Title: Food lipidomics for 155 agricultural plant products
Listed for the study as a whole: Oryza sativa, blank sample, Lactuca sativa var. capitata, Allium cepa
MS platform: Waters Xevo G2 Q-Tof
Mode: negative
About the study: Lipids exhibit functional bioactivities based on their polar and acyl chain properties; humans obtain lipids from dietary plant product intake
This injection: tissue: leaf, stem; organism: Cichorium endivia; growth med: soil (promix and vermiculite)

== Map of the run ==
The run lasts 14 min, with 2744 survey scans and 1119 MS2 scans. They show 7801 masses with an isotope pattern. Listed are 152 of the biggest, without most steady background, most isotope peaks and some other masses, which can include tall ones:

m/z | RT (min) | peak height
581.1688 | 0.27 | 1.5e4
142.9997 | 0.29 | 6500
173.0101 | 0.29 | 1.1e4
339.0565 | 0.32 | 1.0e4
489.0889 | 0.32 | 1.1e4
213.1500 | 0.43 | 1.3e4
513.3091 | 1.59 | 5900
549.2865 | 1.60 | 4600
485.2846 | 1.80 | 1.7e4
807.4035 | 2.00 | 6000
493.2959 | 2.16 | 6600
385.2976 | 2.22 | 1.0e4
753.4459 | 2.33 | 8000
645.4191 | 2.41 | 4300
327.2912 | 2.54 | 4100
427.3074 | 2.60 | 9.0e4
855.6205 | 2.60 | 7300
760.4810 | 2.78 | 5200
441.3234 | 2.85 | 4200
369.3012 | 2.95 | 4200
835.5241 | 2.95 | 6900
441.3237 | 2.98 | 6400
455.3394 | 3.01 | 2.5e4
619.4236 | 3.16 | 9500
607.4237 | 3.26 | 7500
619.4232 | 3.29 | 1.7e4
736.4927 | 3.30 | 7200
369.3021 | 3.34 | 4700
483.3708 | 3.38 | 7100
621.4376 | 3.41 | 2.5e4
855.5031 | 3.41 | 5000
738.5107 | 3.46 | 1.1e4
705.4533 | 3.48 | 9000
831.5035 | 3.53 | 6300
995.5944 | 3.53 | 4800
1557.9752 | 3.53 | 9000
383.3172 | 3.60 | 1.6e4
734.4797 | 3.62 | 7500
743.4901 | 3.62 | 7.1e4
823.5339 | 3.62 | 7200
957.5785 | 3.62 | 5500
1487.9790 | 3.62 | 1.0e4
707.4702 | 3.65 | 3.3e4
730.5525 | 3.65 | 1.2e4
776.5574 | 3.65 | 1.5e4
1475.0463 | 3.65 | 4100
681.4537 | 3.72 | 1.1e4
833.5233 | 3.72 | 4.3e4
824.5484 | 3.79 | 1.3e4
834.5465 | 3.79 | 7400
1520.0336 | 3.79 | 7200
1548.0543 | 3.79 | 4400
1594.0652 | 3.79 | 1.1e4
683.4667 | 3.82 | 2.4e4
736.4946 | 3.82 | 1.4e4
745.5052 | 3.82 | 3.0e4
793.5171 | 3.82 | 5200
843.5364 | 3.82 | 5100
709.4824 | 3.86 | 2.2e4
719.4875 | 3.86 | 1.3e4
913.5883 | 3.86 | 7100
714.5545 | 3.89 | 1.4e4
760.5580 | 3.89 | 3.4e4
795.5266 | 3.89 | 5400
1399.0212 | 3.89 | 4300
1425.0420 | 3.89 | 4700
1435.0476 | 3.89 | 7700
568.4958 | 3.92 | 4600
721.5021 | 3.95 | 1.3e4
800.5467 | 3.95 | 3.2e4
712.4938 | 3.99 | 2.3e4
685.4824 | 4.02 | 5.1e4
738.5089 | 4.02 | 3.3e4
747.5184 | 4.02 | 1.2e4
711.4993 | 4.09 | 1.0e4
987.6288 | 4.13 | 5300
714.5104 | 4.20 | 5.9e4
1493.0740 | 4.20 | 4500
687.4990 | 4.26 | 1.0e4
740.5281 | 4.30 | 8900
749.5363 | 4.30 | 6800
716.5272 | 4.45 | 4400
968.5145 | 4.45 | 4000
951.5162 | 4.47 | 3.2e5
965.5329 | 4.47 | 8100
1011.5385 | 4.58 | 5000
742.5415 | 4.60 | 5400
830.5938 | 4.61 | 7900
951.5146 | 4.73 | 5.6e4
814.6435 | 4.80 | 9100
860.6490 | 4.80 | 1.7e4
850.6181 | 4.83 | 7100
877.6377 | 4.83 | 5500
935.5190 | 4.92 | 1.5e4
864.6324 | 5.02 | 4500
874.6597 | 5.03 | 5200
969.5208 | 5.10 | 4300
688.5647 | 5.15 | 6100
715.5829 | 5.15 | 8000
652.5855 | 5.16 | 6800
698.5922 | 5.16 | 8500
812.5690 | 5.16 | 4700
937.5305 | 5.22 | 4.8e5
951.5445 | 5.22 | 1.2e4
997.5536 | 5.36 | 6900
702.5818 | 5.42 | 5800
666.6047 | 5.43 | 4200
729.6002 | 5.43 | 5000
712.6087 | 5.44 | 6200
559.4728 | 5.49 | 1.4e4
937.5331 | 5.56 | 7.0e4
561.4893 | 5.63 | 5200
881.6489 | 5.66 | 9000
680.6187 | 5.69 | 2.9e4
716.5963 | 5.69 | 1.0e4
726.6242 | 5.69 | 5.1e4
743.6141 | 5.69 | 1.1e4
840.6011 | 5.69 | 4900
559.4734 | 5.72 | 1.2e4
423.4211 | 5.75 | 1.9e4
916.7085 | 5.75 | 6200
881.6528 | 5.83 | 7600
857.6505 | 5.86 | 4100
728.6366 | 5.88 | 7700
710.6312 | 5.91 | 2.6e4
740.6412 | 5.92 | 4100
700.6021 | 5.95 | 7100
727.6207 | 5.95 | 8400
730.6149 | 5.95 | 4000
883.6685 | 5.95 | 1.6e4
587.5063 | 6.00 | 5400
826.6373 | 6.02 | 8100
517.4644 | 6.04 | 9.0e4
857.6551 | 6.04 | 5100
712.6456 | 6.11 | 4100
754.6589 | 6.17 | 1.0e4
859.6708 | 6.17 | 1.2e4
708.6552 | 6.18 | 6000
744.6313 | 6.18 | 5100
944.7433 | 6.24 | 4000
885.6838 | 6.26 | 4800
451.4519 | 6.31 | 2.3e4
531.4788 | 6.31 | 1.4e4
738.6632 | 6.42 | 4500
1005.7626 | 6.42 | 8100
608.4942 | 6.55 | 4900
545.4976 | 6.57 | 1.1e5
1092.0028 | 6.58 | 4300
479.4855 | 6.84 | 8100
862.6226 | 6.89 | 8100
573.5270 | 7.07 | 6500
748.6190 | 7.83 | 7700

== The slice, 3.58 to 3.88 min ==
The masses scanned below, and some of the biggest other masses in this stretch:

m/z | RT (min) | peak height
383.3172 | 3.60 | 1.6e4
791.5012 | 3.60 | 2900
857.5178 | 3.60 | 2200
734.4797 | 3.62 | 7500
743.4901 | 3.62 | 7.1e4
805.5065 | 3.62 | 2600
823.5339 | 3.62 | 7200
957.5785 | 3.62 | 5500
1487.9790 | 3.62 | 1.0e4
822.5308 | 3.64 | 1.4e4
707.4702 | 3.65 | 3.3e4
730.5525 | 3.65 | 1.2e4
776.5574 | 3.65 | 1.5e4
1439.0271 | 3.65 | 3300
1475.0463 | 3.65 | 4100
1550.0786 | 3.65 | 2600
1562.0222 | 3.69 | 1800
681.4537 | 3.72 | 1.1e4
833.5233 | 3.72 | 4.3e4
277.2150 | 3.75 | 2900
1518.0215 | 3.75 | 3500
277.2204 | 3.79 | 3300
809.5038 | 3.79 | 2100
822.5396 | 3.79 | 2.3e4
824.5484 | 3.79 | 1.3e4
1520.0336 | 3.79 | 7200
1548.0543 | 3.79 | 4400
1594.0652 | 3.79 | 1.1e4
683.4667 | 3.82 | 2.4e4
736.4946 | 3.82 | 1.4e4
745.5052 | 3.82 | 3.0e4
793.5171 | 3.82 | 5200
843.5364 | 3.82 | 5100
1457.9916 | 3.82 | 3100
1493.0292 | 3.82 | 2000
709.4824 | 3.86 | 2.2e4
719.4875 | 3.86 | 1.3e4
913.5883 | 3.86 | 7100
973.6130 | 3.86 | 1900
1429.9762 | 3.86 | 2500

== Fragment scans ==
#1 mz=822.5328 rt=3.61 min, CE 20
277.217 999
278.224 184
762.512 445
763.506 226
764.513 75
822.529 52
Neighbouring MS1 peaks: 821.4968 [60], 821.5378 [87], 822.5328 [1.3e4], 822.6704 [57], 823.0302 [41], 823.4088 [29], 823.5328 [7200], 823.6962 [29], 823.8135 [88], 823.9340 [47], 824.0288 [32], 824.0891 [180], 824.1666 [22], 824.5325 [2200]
Level 3: PC 18:3_18:3 | C44H76NO8P | [M+HCOO]-.
Peak formulas, by exact mass:
- 822.529 C45H77NO10P- precursor
- 762.512 C43H73NO8P- loss of C2H4O2
- 277.217 C18H29O2-

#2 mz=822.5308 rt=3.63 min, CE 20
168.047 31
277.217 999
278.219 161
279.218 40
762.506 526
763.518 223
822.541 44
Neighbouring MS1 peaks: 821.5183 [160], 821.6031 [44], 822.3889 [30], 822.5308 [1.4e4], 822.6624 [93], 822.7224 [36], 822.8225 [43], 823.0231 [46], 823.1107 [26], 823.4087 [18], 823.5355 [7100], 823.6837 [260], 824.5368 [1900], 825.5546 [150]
Level 3: PC 18:3_18:3 | C44H76NO8P | [M+HCOO]-.
Peak formulas, by exact mass:
- 762.506 C43H73NO8P- loss of C2H4O2
- 277.217 C18H29O2-

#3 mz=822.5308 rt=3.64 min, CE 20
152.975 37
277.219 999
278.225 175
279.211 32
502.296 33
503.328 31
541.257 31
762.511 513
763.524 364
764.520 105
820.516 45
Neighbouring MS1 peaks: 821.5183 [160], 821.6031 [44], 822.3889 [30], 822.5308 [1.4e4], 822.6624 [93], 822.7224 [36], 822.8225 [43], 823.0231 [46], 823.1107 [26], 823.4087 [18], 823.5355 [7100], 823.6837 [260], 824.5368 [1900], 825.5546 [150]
The fragments point to phosphatidylcholine: PC 18:3_18:3, C44H76NO8P, [M+HCOO]-.
Peak formulas, by exact mass:
- 764.520 C43H75NO8P- loss of C2H2O2
- 762.511 C43H73NO8P- loss of C2H4O2
- 277.219 C18H29O2-

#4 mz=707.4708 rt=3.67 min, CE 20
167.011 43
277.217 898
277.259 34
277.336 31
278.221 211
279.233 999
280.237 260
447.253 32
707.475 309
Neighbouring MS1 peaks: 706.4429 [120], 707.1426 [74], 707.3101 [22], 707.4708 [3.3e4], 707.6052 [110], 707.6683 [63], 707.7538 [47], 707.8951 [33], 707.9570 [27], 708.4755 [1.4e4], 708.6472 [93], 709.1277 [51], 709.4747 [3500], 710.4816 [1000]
Ion C40H68O8P-, likely [M-H]- of C40H69O8P; structure open. Class: Glycerophospholipids.
Peak formulas, by exact mass:
- 279.233 C18H31O2-
- 277.217 C18H29O2-
- 167.011 C4H8O5P-
Chance of each structure for C40H69O8P [M-H]-:
- CCCCCC=CCC=CCC=CCCCCC(=O)OCC(COP(=O)(O)OC)OC(=O)CCCCCCCC=CCC=CCCCCC (in silico) (16%)
- none of these (84%)

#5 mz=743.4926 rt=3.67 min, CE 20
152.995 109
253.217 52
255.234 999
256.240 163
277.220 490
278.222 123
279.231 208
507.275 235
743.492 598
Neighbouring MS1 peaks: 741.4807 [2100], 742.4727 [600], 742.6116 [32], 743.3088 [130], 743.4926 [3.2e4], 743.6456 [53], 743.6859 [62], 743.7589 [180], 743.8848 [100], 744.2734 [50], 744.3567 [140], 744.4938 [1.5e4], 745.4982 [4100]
PG 16:0_18:3, C40H73O10P, [M-H]-; phosphatidylglycerol (or its isomer BMP) by its class-specific fragments.
Peak formulas, by exact mass:
- 743.492 C40H72O10P- precursor
- 507.275 C24H44O9P-
- 279.231 C18H31O2-
- 255.234 C16H31O2-
- 253.217 C16H29O2-
- 152.995 C3H6O5P-

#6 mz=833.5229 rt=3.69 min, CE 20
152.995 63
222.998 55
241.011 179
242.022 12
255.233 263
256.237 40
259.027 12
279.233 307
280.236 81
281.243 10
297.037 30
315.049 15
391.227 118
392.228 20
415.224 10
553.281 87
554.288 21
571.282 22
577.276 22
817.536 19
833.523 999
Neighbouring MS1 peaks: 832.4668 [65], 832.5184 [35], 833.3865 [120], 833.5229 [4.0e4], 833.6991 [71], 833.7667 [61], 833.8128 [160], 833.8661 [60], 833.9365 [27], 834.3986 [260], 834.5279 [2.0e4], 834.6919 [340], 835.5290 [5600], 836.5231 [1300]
Level 3: PI 16:0_18:2 | C43H79O13P | [M-H]-.
Peak formulas, by exact mass:
- 833.523 C43H78O13P- precursor
- 577.276 C27H46O11P-
- 553.281 C25H46O11P-
- 279.233 C18H31O2-
- 255.233 C16H31O2-
- 241.011 C6H10O8P-
- 152.995 C3H6O5P-

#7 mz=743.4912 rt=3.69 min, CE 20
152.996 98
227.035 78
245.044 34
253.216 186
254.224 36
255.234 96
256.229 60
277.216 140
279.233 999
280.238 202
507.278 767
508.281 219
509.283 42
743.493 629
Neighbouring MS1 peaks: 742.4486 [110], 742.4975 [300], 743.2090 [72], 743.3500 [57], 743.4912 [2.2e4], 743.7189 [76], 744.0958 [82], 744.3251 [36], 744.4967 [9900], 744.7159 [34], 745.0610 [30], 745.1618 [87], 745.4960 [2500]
Lipid: PG 34:3 (C40H73O10P, [M-H]-).
Peak formulas, by exact mass:
- 743.493 C40H72O10P- precursor
- 279.233 C18H31O2-
- 277.216 C18H29O2-
- 255.234 C16H31O2-
- 253.216 C16H29O2-
- 227.035 C13H7O4-
- 152.996 C3H6O5P-

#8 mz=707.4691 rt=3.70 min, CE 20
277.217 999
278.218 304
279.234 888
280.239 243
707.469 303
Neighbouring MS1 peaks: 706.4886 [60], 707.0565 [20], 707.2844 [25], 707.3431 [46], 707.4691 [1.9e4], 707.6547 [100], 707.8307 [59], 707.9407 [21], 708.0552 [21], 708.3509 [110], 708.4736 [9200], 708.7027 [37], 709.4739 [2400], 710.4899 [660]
Ion C40H68O8P-, likely [M-H]- of C40H69O8P; structure open. Class: Glycerophospholipids.
Peak formulas, by exact mass:
- 707.469 C40H68O8P- precursor
- 279.234 C18H31O2-
- 277.217 C18H29O2-
Chance of each structure for C40H69O8P [M-H]-:
- CCCCCC=CCC=CCC=CCCCCC(=O)OCC(COP(=O)(O)OC)OC(=O)CCCCCCCC=CCC=CCCCCC (in silico) (16%)
- none of these (84%)

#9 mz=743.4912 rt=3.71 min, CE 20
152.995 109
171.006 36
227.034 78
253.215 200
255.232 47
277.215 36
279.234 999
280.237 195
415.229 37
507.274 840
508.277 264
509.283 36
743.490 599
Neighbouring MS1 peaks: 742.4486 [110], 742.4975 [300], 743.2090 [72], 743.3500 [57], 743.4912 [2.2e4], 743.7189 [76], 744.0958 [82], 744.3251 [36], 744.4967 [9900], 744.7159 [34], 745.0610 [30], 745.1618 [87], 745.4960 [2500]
The fragments point to phosphatidylglycerol (or its isomer BMP): PG 16:1_18:2, C40H73O10P, [M-H]-.
Peak formulas, by exact mass:
- 743.490 C40H72O10P- precursor
- 507.274 C24H44O9P-
- 279.234 C18H31O2-
- 255.232 C16H31O2-
- 253.215 C16H29O2-
- 152.995 C3H6O5P-

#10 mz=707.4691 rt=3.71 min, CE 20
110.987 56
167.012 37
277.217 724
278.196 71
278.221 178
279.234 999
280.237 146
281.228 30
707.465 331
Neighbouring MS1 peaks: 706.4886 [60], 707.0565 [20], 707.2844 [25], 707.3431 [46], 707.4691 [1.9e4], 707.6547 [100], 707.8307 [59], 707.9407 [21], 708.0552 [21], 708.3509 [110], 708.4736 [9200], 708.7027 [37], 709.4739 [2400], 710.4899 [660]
Ion C40H68O8P-, likely [M-H]- of C40H69O8P; structure open. Class: Glycerophospholipids.
Peak formulas, by exact mass:
- 707.465 C40H68O8P- precursor
- 279.234 C18H31O2-
- 277.217 C18H29O2-
Chance of each structure for C40H69O8P [M-H]-:
- CCCCCC=CCC=CCC=CCCCCC(=O)OCC(COP(=O)(O)OC)OC(=O)CCCCCCCC=CCC=CCCCCC (in silico) (16%)
- none of these (84%)

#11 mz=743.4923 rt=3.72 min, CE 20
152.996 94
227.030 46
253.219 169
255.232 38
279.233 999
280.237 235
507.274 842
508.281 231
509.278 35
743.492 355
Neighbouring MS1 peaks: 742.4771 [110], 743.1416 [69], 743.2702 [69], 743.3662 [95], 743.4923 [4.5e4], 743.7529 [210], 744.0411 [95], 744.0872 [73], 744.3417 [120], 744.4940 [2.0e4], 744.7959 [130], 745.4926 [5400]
The fragments point to phosphatidylglycerol (or its isomer BMP): PG 16:1_18:2, C40H73O10P, [M-H]-.
Peak formulas, by exact mass:
- 743.492 C40H72O10P- precursor
- 507.274 C24H44O9P-
- 279.233 C18H31O2-
- 253.219 C16H29O2-
- 152.996 C3H6O5P-

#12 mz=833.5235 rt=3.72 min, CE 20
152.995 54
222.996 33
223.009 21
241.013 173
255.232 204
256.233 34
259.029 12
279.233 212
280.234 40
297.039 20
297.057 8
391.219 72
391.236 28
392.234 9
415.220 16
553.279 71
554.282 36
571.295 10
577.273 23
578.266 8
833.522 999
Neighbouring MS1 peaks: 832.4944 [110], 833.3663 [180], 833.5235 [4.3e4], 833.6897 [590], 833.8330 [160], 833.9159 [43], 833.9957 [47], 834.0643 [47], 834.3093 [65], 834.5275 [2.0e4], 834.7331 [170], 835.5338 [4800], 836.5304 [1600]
[M-H]- of PI 16:0_18:2, C43H79O13P (rule-based lipid annotation). Chain lengths come from the fragments; sn-positions and double-bond positions are open.
Peak formulas, by exact mass:
- 833.522 C43H78O13P- precursor
- 553.279 C25H46O11P-
- 391.236 C19H35O8-
- 279.233 C18H31O2-
- 255.232 C16H31O2-
- 223.009 C6H7O9-
- 152.995 C3H6O5P-

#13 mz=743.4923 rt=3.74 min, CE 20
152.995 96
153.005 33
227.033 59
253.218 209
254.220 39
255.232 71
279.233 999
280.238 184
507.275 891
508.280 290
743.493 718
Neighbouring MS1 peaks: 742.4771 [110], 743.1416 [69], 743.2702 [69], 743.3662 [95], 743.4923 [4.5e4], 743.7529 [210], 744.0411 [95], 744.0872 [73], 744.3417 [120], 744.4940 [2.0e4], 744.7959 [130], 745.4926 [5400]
PG 16:1_18:2, C40H73O10P, [M-H]-; phosphatidylglycerol (or its isomer BMP) by its class-specific fragments.
Peak formulas, by exact mass:
- 743.493 C40H72O10P- precursor
- 507.275 C24H44O9P-
- 279.233 C18H31O2-
- 255.232 C16H31O2-
- 253.218 C16H29O2-
- 227.033 C6H12O7P-
- 152.995 C3H6O5P-

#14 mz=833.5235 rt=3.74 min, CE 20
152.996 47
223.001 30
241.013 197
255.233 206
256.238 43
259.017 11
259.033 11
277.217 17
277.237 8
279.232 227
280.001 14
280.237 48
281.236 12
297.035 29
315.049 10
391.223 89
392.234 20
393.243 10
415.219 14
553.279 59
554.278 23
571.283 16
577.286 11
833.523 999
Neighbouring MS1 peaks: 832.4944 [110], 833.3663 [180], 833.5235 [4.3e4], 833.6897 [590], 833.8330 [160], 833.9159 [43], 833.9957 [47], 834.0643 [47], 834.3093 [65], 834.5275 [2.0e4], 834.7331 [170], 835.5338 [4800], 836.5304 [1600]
Fragments are those of a phosphatidylinositol. Mass fits PI 16:0_18:2, C43H79O13P, as [M-H]-.
Peak formulas, by exact mass:
- 833.523 C43H78O13P- precursor
- 553.279 C25H46O11P-
- 279.232 C18H31O2-
- 277.217 C18H29O2-
- 255.233 C16H31O2-
- 223.001 C6H8O7P-
- 152.996 C3H6O5P-

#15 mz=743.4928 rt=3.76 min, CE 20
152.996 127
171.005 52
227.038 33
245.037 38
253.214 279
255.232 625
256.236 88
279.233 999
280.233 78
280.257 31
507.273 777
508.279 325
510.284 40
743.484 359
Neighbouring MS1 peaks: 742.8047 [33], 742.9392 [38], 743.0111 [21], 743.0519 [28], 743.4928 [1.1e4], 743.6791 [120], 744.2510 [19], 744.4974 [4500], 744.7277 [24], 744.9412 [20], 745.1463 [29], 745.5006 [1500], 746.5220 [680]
The ion is C40H72O10P-. Class: Glycerophospholipids.
Peak formulas, by exact mass:
- 743.484 C40H72O10P- precursor
- 507.273 C24H44O9P-
- 279.233 C18H31O2-
- 255.232 C16H31O2-
- 171.005 C3H8O6P-
- 152.996 C3H6O5P-

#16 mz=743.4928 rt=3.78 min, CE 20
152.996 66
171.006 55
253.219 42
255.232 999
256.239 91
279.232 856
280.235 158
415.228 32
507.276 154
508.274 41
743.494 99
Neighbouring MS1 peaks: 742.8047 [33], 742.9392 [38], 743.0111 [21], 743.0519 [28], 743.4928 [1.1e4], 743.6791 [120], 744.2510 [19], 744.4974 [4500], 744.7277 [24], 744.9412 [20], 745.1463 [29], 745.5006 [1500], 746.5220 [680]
[M-H]- of PG 16:1_18:2, C40H73O10P (rule-based lipid annotation). Double-bond positions are not determined.
Peak formulas, by exact mass:
- 743.494 C40H72O10P- precursor
- 507.276 C24H44O9P-
- 279.232 C18H31O2-
- 255.232 C16H31O2-
- 253.219 C16H29O2-
- 171.006 C3H8O6P-
- 152.996 C3H6O5P-

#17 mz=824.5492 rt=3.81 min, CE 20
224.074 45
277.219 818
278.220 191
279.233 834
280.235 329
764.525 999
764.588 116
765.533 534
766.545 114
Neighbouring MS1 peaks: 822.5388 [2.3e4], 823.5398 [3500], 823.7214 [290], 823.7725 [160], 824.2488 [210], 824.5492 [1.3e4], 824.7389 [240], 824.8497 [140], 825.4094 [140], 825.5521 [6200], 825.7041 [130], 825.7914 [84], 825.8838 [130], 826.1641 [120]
PC 18:2_18:3, C44H78NO8P, [M+HCOO]-; phosphatidylcholine by its class-specific fragments.
Peak formulas, by exact mass:
- 764.525 C43H75NO8P- loss of C2H4O2
- 279.233 C18H31O2-
- 277.219 C18H29O2-

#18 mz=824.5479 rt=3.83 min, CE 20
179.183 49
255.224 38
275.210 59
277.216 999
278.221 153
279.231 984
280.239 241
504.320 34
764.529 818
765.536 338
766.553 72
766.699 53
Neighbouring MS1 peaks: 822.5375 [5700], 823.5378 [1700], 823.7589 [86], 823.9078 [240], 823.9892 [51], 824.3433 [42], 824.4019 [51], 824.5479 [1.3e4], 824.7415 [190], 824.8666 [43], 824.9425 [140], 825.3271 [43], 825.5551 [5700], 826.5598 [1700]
Fragments are those of a phosphatidylcholine. Mass fits PC 18:2_18:3, C44H78NO8P, as [M+HCOO]-. Double-bond positions are not determined.
Peak formulas, by exact mass:
- 277.216 C18H29O2-

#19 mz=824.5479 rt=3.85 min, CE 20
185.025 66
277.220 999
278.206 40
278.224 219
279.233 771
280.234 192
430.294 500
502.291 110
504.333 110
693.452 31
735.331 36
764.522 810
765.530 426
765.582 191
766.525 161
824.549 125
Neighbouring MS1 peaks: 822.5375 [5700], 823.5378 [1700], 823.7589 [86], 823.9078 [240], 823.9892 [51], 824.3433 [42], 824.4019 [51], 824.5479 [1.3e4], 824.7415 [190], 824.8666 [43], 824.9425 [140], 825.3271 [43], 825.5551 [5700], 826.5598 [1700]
The fragments point to phosphatidylcholine: PC 18:2_18:3, C44H78NO8P, [M+HCOO]-.
Peak formulas, by exact mass:
- 824.549 C45H79NO10P- precursor
- 764.522 C43H75NO8P- loss of C2H4O2
- 279.233 C18H31O2-

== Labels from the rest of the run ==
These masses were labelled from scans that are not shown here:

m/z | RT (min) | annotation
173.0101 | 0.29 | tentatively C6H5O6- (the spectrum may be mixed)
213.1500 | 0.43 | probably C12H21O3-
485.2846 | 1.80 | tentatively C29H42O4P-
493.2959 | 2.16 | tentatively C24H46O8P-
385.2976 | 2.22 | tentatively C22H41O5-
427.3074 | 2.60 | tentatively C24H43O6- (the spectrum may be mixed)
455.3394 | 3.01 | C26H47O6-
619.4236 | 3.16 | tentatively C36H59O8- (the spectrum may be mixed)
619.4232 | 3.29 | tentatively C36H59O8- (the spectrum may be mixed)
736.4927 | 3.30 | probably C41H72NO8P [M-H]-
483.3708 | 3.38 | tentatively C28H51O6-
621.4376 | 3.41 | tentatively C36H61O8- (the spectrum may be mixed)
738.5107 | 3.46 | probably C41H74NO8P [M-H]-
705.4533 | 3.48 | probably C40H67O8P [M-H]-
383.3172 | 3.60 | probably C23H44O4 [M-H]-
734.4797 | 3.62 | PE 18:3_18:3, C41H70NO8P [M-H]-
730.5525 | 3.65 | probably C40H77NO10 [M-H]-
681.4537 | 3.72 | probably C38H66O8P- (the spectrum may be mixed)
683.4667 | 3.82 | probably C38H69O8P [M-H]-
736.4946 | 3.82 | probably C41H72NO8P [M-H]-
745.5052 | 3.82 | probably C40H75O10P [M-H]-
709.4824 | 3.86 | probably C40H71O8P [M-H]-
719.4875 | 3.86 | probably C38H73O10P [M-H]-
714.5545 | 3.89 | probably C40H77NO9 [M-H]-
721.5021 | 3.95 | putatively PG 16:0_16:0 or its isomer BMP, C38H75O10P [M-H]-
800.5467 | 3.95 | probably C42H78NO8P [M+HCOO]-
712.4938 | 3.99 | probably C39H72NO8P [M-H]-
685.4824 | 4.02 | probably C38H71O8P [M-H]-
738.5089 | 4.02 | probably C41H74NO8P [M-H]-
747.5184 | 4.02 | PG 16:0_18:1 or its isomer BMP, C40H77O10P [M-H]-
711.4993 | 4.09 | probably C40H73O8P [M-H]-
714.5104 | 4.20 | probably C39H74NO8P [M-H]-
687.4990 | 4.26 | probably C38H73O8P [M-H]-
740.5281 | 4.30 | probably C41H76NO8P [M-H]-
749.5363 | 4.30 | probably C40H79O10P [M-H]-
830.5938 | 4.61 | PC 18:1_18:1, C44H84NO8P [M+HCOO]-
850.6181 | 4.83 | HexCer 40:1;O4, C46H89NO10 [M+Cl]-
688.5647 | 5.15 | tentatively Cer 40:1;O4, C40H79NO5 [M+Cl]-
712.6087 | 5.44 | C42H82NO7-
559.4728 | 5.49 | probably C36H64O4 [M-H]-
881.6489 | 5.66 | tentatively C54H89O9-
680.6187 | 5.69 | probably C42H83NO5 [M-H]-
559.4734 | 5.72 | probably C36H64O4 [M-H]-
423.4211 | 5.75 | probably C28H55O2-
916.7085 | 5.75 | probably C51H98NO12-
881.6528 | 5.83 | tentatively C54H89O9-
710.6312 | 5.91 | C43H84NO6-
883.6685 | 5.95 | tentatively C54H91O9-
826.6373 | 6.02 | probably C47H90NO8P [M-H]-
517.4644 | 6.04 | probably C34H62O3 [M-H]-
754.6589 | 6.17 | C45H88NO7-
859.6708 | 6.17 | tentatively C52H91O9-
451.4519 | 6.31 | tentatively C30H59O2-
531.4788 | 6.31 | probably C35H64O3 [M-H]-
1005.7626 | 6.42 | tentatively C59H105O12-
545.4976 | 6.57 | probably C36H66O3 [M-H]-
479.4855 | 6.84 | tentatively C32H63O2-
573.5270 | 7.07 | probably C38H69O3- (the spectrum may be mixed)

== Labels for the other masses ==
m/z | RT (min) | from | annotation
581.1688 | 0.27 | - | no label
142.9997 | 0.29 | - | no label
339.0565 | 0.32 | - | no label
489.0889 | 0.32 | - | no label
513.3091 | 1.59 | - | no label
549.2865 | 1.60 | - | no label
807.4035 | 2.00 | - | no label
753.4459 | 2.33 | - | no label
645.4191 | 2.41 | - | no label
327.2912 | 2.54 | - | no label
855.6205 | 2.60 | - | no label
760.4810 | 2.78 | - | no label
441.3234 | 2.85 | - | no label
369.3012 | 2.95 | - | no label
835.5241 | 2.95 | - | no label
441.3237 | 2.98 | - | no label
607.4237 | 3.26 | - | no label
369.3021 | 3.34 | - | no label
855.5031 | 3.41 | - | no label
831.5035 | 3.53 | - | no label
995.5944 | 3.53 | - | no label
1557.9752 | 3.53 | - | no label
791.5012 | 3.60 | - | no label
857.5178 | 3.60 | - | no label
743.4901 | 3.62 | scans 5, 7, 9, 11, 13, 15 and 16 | PG 16:0_18:3 or its isomer BMP, C40H73O10P [M-H]-
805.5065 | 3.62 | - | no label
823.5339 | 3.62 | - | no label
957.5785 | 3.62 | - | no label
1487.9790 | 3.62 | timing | probably [2M-H]- of the molecule that gives 743.4901 (PG 16:0_18:3 or its isomer BMP)
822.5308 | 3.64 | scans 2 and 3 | PC 18:3_18:3, C44H76NO8P [M+HCOO]-
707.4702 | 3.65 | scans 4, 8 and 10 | probably C40H69O8P [M-H]-
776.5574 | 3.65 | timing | probably [M+HCOO]- of the molecule that gives 730.5525 (C40H77NO10)
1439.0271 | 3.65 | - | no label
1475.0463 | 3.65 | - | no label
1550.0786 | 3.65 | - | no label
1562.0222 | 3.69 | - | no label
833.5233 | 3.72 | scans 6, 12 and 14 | PI 16:0_18:2, C43H79O13P [M-H]-
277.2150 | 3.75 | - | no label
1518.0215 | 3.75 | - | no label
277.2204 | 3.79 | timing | probably an in-source fragment of the molecule that gives 824.5484 (PC 18:2_18:3)
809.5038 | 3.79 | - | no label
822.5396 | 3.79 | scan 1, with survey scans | probably an isotope peak of 819.5301, and not the ion that its scan alone suggests
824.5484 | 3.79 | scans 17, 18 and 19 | PC 18:2_18:3, C44H78NO8P [M+HCOO]-
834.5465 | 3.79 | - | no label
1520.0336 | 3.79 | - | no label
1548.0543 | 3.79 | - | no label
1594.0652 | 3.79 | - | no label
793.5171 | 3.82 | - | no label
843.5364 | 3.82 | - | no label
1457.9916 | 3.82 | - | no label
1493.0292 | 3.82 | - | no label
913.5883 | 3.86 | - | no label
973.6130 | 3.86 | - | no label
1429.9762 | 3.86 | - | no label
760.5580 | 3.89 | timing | probably [M+HCOO]- of the molecule that gives 714.5545 (C40H77NO9)
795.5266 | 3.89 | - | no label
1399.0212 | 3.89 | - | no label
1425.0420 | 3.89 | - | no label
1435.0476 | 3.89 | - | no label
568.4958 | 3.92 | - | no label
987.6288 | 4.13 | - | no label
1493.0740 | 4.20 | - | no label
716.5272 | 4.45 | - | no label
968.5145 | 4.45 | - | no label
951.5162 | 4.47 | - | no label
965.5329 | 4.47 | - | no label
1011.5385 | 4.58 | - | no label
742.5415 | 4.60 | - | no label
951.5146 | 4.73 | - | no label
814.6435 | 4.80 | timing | probably [M-H]- of the molecule that gives 850.6181 (HexCer 40:1;O4)
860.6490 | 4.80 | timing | probably [M+HCOO]- of the molecule that gives 850.6181 (HexCer 40:1;O4)
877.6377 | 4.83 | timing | probably [M+NO3]- of the molecule that gives 850.6181 (HexCer 40:1;O4)
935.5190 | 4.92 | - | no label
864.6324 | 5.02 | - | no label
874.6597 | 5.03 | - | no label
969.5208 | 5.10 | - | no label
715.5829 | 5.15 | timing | probably [M+NO3]- of the molecule that gives 688.5647 (tentatively Cer 40:1;O4)
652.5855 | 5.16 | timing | probably [M-H]- of the molecule that gives 688.5647 (tentatively Cer 40:1;O4)
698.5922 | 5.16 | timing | probably [M+HCOO]- of the molecule that gives 688.5647 (tentatively Cer 40:1;O4)
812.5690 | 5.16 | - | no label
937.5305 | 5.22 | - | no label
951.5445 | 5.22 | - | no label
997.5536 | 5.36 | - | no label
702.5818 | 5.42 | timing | probably [M+Cl]- of the molecule that gives 712.6087 (C41H81NO5)
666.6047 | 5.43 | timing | probably [M-H]- of the molecule that gives 712.6087 (C41H81NO5)
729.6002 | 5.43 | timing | probably [M+NO3]- of the molecule that gives 712.6087 (C41H81NO5)
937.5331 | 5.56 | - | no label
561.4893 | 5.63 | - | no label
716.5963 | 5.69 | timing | probably [M+Cl]- of the molecule that gives 680.6187 (C42H83NO5)
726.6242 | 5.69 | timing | probably [M+HCOO]- of the molecule that gives 680.6187 (C42H83NO5)
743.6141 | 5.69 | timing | probably [M+NO3]- of the molecule that gives 680.6187 (C42H83NO5)
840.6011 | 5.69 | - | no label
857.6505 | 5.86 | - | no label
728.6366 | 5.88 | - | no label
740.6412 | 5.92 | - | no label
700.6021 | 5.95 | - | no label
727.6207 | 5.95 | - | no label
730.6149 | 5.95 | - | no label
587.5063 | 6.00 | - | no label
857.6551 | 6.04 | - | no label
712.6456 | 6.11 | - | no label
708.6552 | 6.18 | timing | probably [M-H]- of the molecule that gives 754.6589 (C44H87NO5)
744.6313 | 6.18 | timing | probably [M+Cl]- of the molecule that gives 754.6589 (C44H87NO5)
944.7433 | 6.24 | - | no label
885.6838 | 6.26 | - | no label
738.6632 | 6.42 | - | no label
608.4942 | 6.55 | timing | probably [M+NO3]- of the molecule that gives 545.4976 (C36H66O3)
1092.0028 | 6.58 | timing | probably [2M-H]- of the molecule that gives 545.4976 (C36H66O3)
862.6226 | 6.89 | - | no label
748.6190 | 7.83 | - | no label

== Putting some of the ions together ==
- At 3.62 min, 2 masses probably come from one molecule, PG 16:0_18:3 or its isomer BMP (C40H73O10P): 743.4901 [M-H]- and 1487.9790 [2M-H]-.
- At 3.65 min, 2 masses probably come from one molecule, C40H77NO10: 730.5525 [M-H]- and 776.5574 [M+HCOO]-.
- At 3.79 min, 2 masses probably come from one molecule, PC 18:2_18:3 (C44H78NO8P): 824.5484 [M+HCOO]- and 277.2204 fragment.
- At 3.89 min, 2 masses probably come from one molecule, C40H77NO9: 714.5545 [M-H]- and 760.5580 [M+HCOO]-.
- At 4.83 min, 4 masses probably come from one molecule, HexCer 40:1;O4 (C46H89NO10): 850.6181 [M+Cl]-, 814.6435 [M-H]-, 860.6490 [M+HCOO]- and 877.6377 [M+NO3]-.
- At 5.15 min, 4 masses probably come from one molecule, tentatively Cer 40:1;O4 (C40H79NO5): 688.5647 [M+Cl]-, 652.5855 [M-H]-, 698.5922 [M+HCOO]- and 715.5829 [M+NO3]-.
- At 5.44 min, 4 masses probably come from one molecule, C41H81NO5: 712.6087 [M+HCOO]-, 666.6047 [M-H]-, 702.5818 [M+Cl]- and 729.6002 [M+NO3]-.
- At 5.69 min, 4 masses probably come from one molecule, C42H83NO5: 680.6187 [M-H]-, 726.6242 [M+HCOO]-, 716.5963 [M+Cl]- and 743.6141 [M+NO3]-.
- At 6.17 min, 3 masses probably come from one molecule, C44H87NO5: 754.6589 [M+HCOO]-, 708.6552 [M-H]- and 744.6313 [M+Cl]-.
- At 6.57 min, 3 masses probably come from one molecule, C36H66O3: 545.4976 [M-H]-, 608.4942 [M+NO3]- and 1092.0028 [2M-H]-.